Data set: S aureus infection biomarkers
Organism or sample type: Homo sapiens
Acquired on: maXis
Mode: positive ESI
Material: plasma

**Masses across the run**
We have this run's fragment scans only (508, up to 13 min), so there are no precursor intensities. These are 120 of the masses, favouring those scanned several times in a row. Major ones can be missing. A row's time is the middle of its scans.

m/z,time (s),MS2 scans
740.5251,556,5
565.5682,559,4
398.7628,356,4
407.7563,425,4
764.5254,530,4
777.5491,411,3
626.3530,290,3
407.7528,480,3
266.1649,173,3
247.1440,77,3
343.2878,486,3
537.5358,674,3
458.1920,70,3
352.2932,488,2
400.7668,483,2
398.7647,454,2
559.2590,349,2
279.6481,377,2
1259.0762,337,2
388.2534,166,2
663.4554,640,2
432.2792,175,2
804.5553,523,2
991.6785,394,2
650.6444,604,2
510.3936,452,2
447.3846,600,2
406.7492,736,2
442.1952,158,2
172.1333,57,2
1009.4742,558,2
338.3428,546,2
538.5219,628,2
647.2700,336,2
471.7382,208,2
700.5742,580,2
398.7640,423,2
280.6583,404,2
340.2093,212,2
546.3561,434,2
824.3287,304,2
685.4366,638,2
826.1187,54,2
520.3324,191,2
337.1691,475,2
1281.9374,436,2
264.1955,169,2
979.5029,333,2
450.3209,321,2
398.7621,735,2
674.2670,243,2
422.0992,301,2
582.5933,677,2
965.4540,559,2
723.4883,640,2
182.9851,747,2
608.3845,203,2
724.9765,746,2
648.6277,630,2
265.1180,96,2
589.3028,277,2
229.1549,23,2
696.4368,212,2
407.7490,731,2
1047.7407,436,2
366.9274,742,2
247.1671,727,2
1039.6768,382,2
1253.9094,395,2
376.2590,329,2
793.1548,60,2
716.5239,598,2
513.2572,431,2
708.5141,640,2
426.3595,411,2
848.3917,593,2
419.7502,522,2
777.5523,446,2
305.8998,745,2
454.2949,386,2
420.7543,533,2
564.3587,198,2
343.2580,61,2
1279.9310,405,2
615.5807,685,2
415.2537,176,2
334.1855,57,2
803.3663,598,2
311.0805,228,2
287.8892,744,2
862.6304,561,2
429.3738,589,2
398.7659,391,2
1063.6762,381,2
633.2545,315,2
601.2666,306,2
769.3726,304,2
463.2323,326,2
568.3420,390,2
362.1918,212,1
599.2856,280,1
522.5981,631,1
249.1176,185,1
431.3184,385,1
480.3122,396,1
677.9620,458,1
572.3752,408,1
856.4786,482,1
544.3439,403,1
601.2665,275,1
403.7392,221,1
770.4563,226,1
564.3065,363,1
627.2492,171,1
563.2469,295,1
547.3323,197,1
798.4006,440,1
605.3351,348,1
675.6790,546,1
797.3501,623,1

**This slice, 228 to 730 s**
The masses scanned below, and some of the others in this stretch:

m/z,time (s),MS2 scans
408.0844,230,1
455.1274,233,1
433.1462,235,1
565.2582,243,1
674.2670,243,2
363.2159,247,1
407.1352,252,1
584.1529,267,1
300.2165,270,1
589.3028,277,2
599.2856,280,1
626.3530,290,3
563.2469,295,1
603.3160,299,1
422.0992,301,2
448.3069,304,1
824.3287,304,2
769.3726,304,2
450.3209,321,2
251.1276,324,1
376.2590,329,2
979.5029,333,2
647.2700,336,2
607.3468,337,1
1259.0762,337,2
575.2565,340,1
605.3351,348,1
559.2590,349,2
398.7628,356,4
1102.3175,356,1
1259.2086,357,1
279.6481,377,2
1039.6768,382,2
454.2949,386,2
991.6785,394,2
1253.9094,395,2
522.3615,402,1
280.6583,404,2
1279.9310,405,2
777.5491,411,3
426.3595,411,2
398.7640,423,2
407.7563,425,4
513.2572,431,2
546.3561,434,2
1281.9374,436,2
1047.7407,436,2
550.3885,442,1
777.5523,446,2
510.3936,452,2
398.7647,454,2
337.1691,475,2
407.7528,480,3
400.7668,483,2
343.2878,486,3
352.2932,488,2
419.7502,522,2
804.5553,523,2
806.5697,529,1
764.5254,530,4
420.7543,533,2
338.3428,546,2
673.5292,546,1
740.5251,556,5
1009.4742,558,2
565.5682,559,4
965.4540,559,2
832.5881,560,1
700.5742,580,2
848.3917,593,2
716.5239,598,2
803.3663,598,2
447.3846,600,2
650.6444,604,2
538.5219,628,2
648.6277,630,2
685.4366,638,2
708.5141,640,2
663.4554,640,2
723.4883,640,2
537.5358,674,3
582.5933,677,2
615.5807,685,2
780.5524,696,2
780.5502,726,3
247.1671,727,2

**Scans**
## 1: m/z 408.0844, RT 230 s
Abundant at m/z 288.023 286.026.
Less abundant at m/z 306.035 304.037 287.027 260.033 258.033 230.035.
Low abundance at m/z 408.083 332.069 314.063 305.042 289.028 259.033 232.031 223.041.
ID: C19H19ClNO7+; most likely C19H18ClNO7 as [M+H]+. No structure assigned. Confidence 0.96. Likely class: Benzene and substituted derivatives.
Structure candidates for C19H18ClNO7 [M+H]+, most likely first:
  CCOC(=O)c1c(COCC(=O)O)nc(C)c(C(=O)O)c1-c1ccccc1Cl 49%
  CCOC(=O)c1c(C)nc(CO)c(C(=O)OCC(=O)O)c1-c1ccccc1Cl (in silico) 3%
  something else 48%
Assigned peaks:
  408.083 C19H19ClNO7+ (precursor)
  304.037 C15H11ClNO4+
  286.026 C15H9ClNO3+
  258.033 C14H9ClNO2+
  230.035 C13H9ClNO+

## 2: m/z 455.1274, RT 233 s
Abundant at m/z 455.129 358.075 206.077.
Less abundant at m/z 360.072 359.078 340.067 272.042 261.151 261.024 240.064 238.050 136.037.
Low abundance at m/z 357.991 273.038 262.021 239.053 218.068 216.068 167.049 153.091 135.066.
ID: Tentatively SQ 14, CC(CSSCC(C)C(=O)N1CCCC1C(=O)O)C(=O)N1CCCC1C(=O)O (C18H28N2O6S2, [M+Na]+). Confidence 0.68.
Assigned peaks:
  455.129 C18H28N2NaO6S2+ (precursor)
  272.042 C11H14NO3S2+
  206.077 C9H13NNaO3+
  136.037 C5H7NNaO2+

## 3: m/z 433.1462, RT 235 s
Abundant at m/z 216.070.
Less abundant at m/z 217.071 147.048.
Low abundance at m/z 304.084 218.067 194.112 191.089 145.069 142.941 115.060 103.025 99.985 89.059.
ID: Comes out with scan 2, and together they fit one molecule, C18H28N2O6S2, as [M+Na]+ there and [M+H]+ here. Going by this scan only: Candidate ion formulas, none certain: C21H26ClN4O2S+ 0.23.

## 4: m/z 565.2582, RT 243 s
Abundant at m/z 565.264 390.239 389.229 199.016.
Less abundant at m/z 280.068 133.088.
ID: Ion formula probably C27H42NaO11+. This scan alone may not settle the call. Confidence 0.72.
Assigned peaks:
  565.264 C27H42NaO11+ (precursor)
  389.229 C21H34NaO5+
  133.088 C6H13O3+

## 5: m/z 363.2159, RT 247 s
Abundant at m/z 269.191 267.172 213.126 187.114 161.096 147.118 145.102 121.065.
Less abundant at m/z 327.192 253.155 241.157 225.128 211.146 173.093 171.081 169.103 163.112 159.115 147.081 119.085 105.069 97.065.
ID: Level 3: C21H30O5 | [M+H]+ | Hydrocortisone or isomer | CC12CCC(=O)C=C1CCC1C2C(O)CC2(C)C1CCC2(O)C(=O)CO.
Assigned peaks:
  327.192 C21H27O3+ (loss of 2 H2O)
  269.191 C19H25O+ (loss of C2H6O4)
  267.172 C19H23O+
  241.157 C17H21O+
  213.126 C15H17O+
  187.114 C13H15O+
  169.103 C13H13+
  163.112 C11H15O+
  161.096 C11H13O+
  147.118 C11H15+
  147.081 C10H11O+
  145.102 C11H13+
  121.065 C8H9O+
  119.085 C9H11+
  105.069 C8H9+
  97.065 C6H9O+

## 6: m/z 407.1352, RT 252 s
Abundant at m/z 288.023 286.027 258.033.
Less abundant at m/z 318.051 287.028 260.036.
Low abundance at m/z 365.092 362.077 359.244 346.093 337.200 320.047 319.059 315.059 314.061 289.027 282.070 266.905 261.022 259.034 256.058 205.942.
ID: Best structure, with high confidence: Amlodipine metabolite M9, CCOC(=O)c1c(COCCN)nc(C)c(C(=O)OC)c1-c1ccccc1Cl (C20H23ClN2O5, [M+H]+). Some main peaks are unassigned, so the spectrum may be mixed.

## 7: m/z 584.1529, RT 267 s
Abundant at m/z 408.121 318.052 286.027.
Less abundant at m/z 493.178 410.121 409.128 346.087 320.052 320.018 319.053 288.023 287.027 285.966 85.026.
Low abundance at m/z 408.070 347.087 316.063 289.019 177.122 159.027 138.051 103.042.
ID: C26H31ClNO12+; most likely C26H30ClNO12 as [M+H]+. No structure assigned. Confidence 0.95. Likely class: Organooxygen compounds.
Structure candidates for C26H30ClNO12 [M+H]+, most likely first:
  CCOC(=O)c1c(COCCOC2OC(C(=O)O)C(O)C(O)C2O)nc(C)c(C(=O)OC)c1-c1ccccc1Cl (in silico) 11%
  something else 89%
Assigned peaks:
  410.121 C16H25ClNO9+
  408.121 C20H23ClNO6+
  408.070 C15H19ClNO10+
  289.019 C10H9O10+
  159.027 C6H7O5+

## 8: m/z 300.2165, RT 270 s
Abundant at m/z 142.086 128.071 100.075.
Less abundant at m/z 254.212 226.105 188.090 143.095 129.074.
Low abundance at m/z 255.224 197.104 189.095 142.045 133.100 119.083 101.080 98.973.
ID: C16H30NO4+; most likely C16H29NO4 as [M+H]+. No structure assigned. Confidence 0.97. Likely class: Carboxylic acids and derivatives.
Structure candidates for C16H29NO4 [M+H]+, most likely first:
  4-(2-ethylhexoxy)-4-oxo-2-pyrrolidin-1-ylbutanoic acid, CCCCC(CC)COC(=O)CC(C(=O)O)N1CCCC1 22%
  CCCCC(CC)COC(=O)CCN1CCCC1C(=O)O (in silico) 8%
  something else 70%
Assigned peaks:
  254.212 C15H28NO2+ (loss of CH2O2)
  188.090 C8H14NO4+
  142.086 C7H12NO2+
  128.071 C6H10NO2+
  100.075 C5H10NO+

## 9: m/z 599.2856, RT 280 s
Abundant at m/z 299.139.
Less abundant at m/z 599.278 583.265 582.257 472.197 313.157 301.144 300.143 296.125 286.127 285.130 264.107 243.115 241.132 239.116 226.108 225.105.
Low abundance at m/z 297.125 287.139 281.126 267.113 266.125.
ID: C34H39N4O6+; most likely C34H38N4O6 as [M+H]+. No structure assigned. Confidence 0.95. Likely class: Tetrapyrroles and derivatives.
Assigned peaks:
  582.257 C34H36N3O6+ (loss of NH3)
  472.197 C31H26N3O2+
  299.139 C17H19N2O3+
  287.139 C16H19N2O3+
  286.127 C13H20NO6+
  285.130 C21H17O+
  267.113 C16H15N2O2+
  226.108 C11H16NO4+
  225.105 C14H13N2O+

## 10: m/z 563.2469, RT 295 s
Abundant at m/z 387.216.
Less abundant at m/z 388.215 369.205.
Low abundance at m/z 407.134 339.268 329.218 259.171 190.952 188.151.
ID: C27H40NaO11+; most likely C27H40O11 as [M+Na]+. No structure assigned. Confidence 0.94.
Structure candidates for C27H40O11 [M+Na]+, most likely first:
  CC12CCC(OC3OC(C(=O)O)C(O)C(O)C3O)CC1CCC1C2C(=O)CC2(C)C1CCC2(O)C(=O)CO 14%
  something else 86%
Assigned peaks:
  259.171 C17H23O2+

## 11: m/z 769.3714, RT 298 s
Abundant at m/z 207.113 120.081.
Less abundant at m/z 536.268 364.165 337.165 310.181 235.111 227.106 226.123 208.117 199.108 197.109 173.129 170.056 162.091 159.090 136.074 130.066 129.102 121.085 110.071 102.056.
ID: Ion formula probably C40H49N8O8+. This scan alone may not settle the call. Confidence 0.65.
Assigned peaks:
  235.111 C17H15O+
  226.123 C15H16NO+
  207.113 C11H15N2O2+
  199.108 C9H15N2O3+
  173.129 C8H17N2O2+
  170.056 C6H8N3O3+
  162.091 C10H12NO+
  159.090 C10H11N2+
  130.066 C9H8N+
  129.102 C6H13N2O+
  120.081 C8H10N+
  110.071 C5H8N3+
  102.056 C4H8NO2+

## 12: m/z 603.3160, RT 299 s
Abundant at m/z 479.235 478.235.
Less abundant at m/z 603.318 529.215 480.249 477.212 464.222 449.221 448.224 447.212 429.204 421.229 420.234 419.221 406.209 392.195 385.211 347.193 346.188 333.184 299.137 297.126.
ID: C34H43N4O6+; most likely C34H42N4O6 as [M+H]+. No structure assigned. Confidence 0.93.
Assigned peaks:
  603.318 C34H43N4O6+ (precursor)
  479.235 C31H31N2O3+
  449.221 C25H29N4O4+
  447.212 C28H31O5+
  392.195 C23H26N3O3+

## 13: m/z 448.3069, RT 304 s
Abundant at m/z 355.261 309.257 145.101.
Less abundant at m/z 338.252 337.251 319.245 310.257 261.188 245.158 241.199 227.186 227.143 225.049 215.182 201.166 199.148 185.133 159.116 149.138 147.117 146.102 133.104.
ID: C26H42NO5+; most likely C26H41NO5 as [M+H]+. No structure assigned. Confidence 0.90. Likely class: Steroids and steroid derivatives.
Structure candidates for C26H41NO5 [M+H]+, most likely first:
  CC(CCC(=O)NCC(=O)O)C1CCC2C3CCC4CC(O)CCC4(C)C3CC(=O)C12C (in silico) 12%
  something else 88%
Assigned peaks:
  355.261 C24H35O2+ (loss of C2H7NO3)
  337.251 C24H33O+
  309.257 C23H33+
  261.188 C17H25O2+
  227.143 C16H19O+
  215.182 C16H23+
  201.166 C15H21+
  199.148 C15H19+
  185.133 C14H17+
  159.116 C12H15+
  147.117 C11H15+
  145.101 C11H13+

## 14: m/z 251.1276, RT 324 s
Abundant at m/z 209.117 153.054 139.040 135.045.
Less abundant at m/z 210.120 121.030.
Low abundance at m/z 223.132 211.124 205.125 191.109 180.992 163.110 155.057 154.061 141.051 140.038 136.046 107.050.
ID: C14H19O4+; most likely C14H18O4 as [M+H]+. No structure assigned. Confidence 0.79.
Assigned peaks:
  209.117 C12H17O3+ (loss of C2H2O)
  153.054 C8H9O3+ (loss of C6H10O)
  139.040 C7H7O3+
  135.045 C8H7O2+
  121.030 C7H5O2+

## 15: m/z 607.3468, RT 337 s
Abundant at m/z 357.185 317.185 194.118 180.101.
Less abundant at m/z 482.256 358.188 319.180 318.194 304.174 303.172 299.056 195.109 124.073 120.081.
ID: C34H47N4O6+; most likely C34H46N4O6 as [M+H]+. No structure assigned. Confidence 0.94. Likely class: Tetrapyrroles and derivatives.
Assigned peaks:
  482.256 C28H36NO6+
  195.109 C5H15N4O4+
  194.118 C11H16NO2+
  120.081 C8H10N+

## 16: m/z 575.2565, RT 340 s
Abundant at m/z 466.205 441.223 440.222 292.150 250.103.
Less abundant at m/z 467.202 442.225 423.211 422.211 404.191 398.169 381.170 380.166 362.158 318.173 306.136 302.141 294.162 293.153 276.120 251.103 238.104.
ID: [M+H]+ of C33H35FN2O6, probably para-Hydroxyatorvastatin, CC(C)c1c(C(=O)Nc2ccc(O)cc2)c(-c2ccccc2)c(-c2ccc(F)cc2)n1CCC(O)CC(O)CC(=O)O. Confidence 0.71. Likely class: Pyrroles.
Structure candidates for C33H35FN2O6 [M+H]+, most likely first:
  para-Hydroxyatorvastatin, CC(C)c1c(C(=O)Nc2ccc(O)cc2)c(-c2ccccc2)c(-c2ccc(F)cc2)n1CCC(O)CC(O)CC(=O)O 71%
  ortho-Hydroxyatorvastatin, CC(C)c1c(C(=O)Nc2ccccc2O)c(-c2ccccc2)c(-c2ccc(F)cc2)n1CCC(O)CC(O)CC(=O)O 12%
  something else 17%
Assigned peaks:
  292.150 C20H19FN+
  250.103 C17H13FN+
  238.104 C16H13FN+

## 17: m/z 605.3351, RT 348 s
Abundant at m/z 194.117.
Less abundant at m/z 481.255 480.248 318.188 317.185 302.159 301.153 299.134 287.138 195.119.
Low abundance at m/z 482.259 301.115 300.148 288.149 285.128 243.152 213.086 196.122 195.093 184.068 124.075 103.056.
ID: C34H45N4O6+; most likely C34H44N4O6 as [M+H]+. No structure assigned. Confidence 0.97. Likely class: Tetrapyrroles and derivatives.
Assigned peaks:
  481.255 C29H37O6+
  299.134 C12H19N4O5+
  288.149 C19H18N3+
  194.117 C11H16NO2+
  124.075 C7H10NO+

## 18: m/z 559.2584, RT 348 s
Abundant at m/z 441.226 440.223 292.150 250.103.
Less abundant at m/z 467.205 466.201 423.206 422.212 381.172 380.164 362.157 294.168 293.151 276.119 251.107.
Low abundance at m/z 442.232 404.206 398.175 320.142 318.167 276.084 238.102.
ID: C33H36FN2O5+; most likely C33H35FN2O5 as [M+H]+. No structure assigned. Confidence 0.99. Likely class: Pyrroles.
Assigned peaks:
  381.172 C23H25O5+
  292.150 C20H19FN+
  276.119 C19H15FN+
  250.103 C17H13FN+
  238.102 C16H13FN+

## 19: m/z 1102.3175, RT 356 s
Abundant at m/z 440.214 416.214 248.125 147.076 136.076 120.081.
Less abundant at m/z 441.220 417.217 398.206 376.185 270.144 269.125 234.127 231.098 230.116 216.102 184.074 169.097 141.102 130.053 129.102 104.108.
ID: Low-mass fragments fit 104.108 C5H14NO+.

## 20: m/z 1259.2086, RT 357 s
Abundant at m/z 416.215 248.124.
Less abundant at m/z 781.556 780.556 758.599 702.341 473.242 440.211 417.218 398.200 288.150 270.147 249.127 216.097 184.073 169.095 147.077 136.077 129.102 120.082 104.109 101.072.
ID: Low-mass fragments fit 104.109 C5H14NO+, 101.072 C4H9N2O+.

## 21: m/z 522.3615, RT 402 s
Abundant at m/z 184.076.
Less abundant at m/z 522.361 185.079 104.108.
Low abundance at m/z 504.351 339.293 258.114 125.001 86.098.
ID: The ion is C26H53NO7P+. Confidence 0.91. Likely class: Glycerophospholipids. This scan alone may not settle the call.
Assigned peaks:
  522.361 C26H53NO7P+ (precursor)
  125.001 C2H6O4P+
  104.108 C5H14NO+

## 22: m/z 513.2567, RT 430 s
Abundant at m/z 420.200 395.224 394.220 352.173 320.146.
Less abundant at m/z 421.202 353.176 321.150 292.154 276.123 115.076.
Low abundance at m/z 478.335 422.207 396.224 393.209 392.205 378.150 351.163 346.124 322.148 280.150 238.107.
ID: C32H34FN2O3+; most likely C32H33FN2O3 as [M+H]+. No structure assigned. Confidence 0.97. Likely class: Pyrroles.
Structure candidates for C32H33FN2O3 [M+H]+, most likely first:
  COC(=O)CCCCn1c(-c2ccc(F)cc2)c(-c2ccccc2)c(C(=O)Nc2ccccc2)c1C(C)C (in silico) 22%
  something else 78%
Assigned peaks:
  346.124 C22H17FNO2+
  115.076 C6H11O2+

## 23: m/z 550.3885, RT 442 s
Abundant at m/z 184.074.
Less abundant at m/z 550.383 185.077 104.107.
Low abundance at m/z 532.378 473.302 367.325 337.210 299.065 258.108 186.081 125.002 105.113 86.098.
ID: [M+H]+ of LPC 20:1, C28H56NO7P (rule-based lipid annotation). The chain is known only by its carbons and double bonds.
Assigned peaks:
  550.383 C28H57NO7P+ (precursor)
  104.107 C5H14NO+

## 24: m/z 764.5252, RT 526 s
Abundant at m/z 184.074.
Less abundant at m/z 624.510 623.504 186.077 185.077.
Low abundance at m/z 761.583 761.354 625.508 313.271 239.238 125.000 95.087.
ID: The ion is C43H75NO8P+. Confidence 0.99. Likely class: Glycerophospholipids.
Assigned peaks:
  623.504 C41H67O4+

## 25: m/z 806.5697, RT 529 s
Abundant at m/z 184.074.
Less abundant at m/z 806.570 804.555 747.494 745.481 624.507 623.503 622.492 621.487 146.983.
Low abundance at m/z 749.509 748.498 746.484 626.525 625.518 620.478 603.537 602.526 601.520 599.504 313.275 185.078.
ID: C46H81NO8P+; most likely C46H80NO8P as [M+H]+. No structure assigned. Confidence 0.93.
Assigned peaks:
  806.570 C46H81NO8P+ (precursor)
  747.494 C43H72O8P+ (loss of C3H9N)
  601.520 C39H69O4+
  146.983 C4H4O4P+

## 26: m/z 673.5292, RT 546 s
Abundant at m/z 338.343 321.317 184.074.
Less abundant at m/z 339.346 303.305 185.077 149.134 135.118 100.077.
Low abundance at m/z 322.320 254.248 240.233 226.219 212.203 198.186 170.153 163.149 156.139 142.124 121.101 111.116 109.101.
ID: SM 32:2;O2, C37H73N2O6P, [M+H]+; sphingomyelin by its class-specific fragments. Only the total of carbons and double bonds is known.
Assigned peaks:
  338.343 C22H44NO+
  321.317 C22H41O+
  303.305 C22H39+
  254.248 C16H32NO+
  240.233 C15H30NO+
  226.219 C14H28NO+
  212.203 C13H26NO+
  198.186 C12H24NO+
  170.153 C10H20NO+
  163.149 C12H19+
  156.139 C9H18NO+
  149.134 C11H17+
  142.124 C8H16NO+
  135.118 C10H15+
  121.101 C9H13+
  111.116 C8H15+
  109.101 C8H13+
  100.077 C5H10NO+

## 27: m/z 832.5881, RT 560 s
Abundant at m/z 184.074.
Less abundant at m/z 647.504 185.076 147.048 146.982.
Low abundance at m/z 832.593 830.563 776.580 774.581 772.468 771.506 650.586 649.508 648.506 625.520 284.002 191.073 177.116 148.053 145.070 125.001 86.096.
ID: C48H83NO8P+; most likely C48H82NO8P as [M+H]+. No structure assigned. Confidence 0.96. Likely class: Glycerophospholipids.

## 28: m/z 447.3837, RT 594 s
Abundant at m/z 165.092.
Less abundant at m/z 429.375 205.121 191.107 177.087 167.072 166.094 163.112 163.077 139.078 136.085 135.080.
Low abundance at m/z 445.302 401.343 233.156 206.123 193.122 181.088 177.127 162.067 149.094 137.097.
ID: The ion is C29H51O3+. Confidence 1.00. Likely class: Prenol lipids.
Assigned peaks:
  429.375 C29H49O2+ (loss of H2O)
  205.121 C13H17O2+
  191.107 C12H15O2+
  167.072 C9H11O3+
  165.092 C10H13O2+
  163.112 C11H15O+
  163.077 C10H11O2+
  135.080 C9H11O+

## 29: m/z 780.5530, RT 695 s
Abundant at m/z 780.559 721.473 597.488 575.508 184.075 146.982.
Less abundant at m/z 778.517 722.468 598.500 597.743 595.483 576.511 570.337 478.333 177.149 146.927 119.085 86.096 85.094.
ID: The ion is C42H80NNaO8P+. Confidence 0.99. Likely class: Glycerophospholipids.
Assigned peaks:
  780.559 C42H80NNaO8P+ (precursor)
  722.468 C38H70NNaO8P+ (loss of C4H10)
  721.473 C39H71NaO8P+ (loss of C3H9N)
  177.149 C9H21O3+
  146.982 C2H5NaO4P+
  86.096 C5H12N+

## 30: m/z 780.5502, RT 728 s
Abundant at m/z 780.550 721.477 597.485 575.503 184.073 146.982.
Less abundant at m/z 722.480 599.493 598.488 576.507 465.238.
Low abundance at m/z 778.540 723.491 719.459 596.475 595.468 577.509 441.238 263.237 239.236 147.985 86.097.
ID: The ion is C42H80NNaO8P+. Confidence 0.97. Likely class: Glycerophospholipids.
Assigned peaks:
  780.550 C42H80NNaO8P+ (precursor)
  723.491 C39H73NaO8P+ (loss of C3H7N)
  721.477 C39H71NaO8P+ (loss of C3H9N)
  465.238 C23H39NaO6P+
  146.982 C2H5NaO4P+
  86.097 C5H12N+

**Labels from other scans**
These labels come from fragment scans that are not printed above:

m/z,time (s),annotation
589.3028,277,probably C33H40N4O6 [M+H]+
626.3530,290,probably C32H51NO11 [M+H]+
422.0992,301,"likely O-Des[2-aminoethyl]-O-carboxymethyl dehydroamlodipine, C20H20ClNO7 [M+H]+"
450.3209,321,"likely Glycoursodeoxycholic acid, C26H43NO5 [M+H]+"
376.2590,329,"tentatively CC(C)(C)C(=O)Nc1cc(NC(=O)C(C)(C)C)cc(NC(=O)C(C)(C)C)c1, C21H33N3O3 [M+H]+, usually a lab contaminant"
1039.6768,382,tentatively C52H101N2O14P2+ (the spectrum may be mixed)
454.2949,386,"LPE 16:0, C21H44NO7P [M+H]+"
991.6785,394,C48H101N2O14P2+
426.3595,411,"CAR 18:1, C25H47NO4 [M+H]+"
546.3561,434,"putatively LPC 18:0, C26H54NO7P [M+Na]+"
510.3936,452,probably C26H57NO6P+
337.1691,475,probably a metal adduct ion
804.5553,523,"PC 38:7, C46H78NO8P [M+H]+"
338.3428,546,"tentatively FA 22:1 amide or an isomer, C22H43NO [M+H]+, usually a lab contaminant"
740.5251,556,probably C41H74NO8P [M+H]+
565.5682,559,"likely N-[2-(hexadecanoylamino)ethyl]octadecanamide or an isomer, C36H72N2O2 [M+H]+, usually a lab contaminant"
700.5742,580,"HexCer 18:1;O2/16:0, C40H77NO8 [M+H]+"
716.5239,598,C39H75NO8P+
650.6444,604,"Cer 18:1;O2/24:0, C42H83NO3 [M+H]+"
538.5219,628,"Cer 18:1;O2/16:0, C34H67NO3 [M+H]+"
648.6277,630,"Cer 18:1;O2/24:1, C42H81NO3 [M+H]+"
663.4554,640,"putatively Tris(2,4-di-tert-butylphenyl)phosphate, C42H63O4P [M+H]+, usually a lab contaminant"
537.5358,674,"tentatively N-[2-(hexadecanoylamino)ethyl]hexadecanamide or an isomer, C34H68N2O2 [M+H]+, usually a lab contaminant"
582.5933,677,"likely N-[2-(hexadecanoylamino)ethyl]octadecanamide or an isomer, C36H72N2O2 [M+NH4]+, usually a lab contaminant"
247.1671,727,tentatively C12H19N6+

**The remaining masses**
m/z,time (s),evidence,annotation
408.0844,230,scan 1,probably C19H18ClNO7 [M+H]+
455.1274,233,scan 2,"tentatively SQ 14, C18H28N2O6S2 [M+Na]+"
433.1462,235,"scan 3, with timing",probably [M+H]+ of the molecule that gives 455.1274 (tentatively SQ 14)
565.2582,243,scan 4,tentatively C27H42NaO11+
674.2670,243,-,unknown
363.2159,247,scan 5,"tentatively Hydrocortisone or an isomer, C21H30O5 [M+H]+"
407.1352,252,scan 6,"likely Amlodipine metabolite M9, C20H23ClN2O5 [M+H]+ (the spectrum may be mixed)"
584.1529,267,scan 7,probably C26H30ClNO12 [M+H]+
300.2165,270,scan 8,probably C16H29NO4 [M+H]+
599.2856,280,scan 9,probably C34H38N4O6 [M+H]+
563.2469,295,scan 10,probably C27H40O11 [M+Na]+
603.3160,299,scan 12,probably C34H42N4O6 [M+H]+
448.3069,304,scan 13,probably C26H41NO5 [M+H]+
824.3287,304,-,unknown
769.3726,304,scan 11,tentatively C40H49N8O8+
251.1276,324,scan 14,probably C14H18O4 [M+H]+
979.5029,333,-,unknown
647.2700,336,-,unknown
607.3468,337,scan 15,probably C34H46N4O6 [M+H]+
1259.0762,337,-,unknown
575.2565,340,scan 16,"likely para-Hydroxyatorvastatin, C33H35FN2O6 [M+H]+"
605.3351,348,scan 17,probably C34H44N4O6 [M+H]+
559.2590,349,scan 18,probably C33H35FN2O5 [M+H]+
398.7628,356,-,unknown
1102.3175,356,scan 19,unknown
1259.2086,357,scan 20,unknown
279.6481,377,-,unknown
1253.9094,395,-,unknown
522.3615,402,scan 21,probably C26H53NO7P+
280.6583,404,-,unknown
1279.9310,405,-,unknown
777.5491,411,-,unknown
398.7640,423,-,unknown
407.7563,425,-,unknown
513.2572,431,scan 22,probably C32H33FN2O3 [M+H]+
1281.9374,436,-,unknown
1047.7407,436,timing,probably [2M+H]+ of the molecule that gives 546.3561 (putatively LPC 18:0)
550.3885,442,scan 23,"LPC 20:1, C28H56NO7P [M+H]+"
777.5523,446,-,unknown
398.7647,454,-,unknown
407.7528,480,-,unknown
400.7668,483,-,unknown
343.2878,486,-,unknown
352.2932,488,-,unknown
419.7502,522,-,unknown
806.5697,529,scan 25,probably C46H80NO8P [M+H]+
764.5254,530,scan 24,C43H75NO8P+
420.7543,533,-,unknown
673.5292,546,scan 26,"SM 32:2;O2, C37H73N2O6P [M+H]+"
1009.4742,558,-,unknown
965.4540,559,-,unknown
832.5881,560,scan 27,probably C48H82NO8P [M+H]+
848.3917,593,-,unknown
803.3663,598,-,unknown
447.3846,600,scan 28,C29H51O3+
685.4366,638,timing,"probably [M+Na]+ of the molecule that gives 663.4554 (putatively Tris(2,4-di-tert-butylphenyl)phosphate), usually a lab contaminant"
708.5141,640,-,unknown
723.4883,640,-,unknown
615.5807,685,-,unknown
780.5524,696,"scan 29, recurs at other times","C42H80NNaO8P+ (perhaps background, or a peak's tail)"
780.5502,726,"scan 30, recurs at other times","C42H80NNaO8P+ (perhaps background, or a peak's tail)"

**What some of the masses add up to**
- At 233 s, 2 masses probably come from one molecule, tentatively SQ 14 (C18H28N2O6S2): 455.1274 [M+Na]+ and 433.1462 [M+H]+.
- At 434 s, 2 masses probably come from one molecule, putatively LPC 18:0 (C26H54NO7P): 546.3561 [M+Na]+ and 1047.7407 [2M+H]+.
- At 640 s, 2 masses probably come from one molecule, putatively Tris(2,4-di-tert-butylphenyl)phosphate (C42H63O4P), usually a lab contaminant: 663.4554 [M+H]+ and 685.4366 [M+Na]+.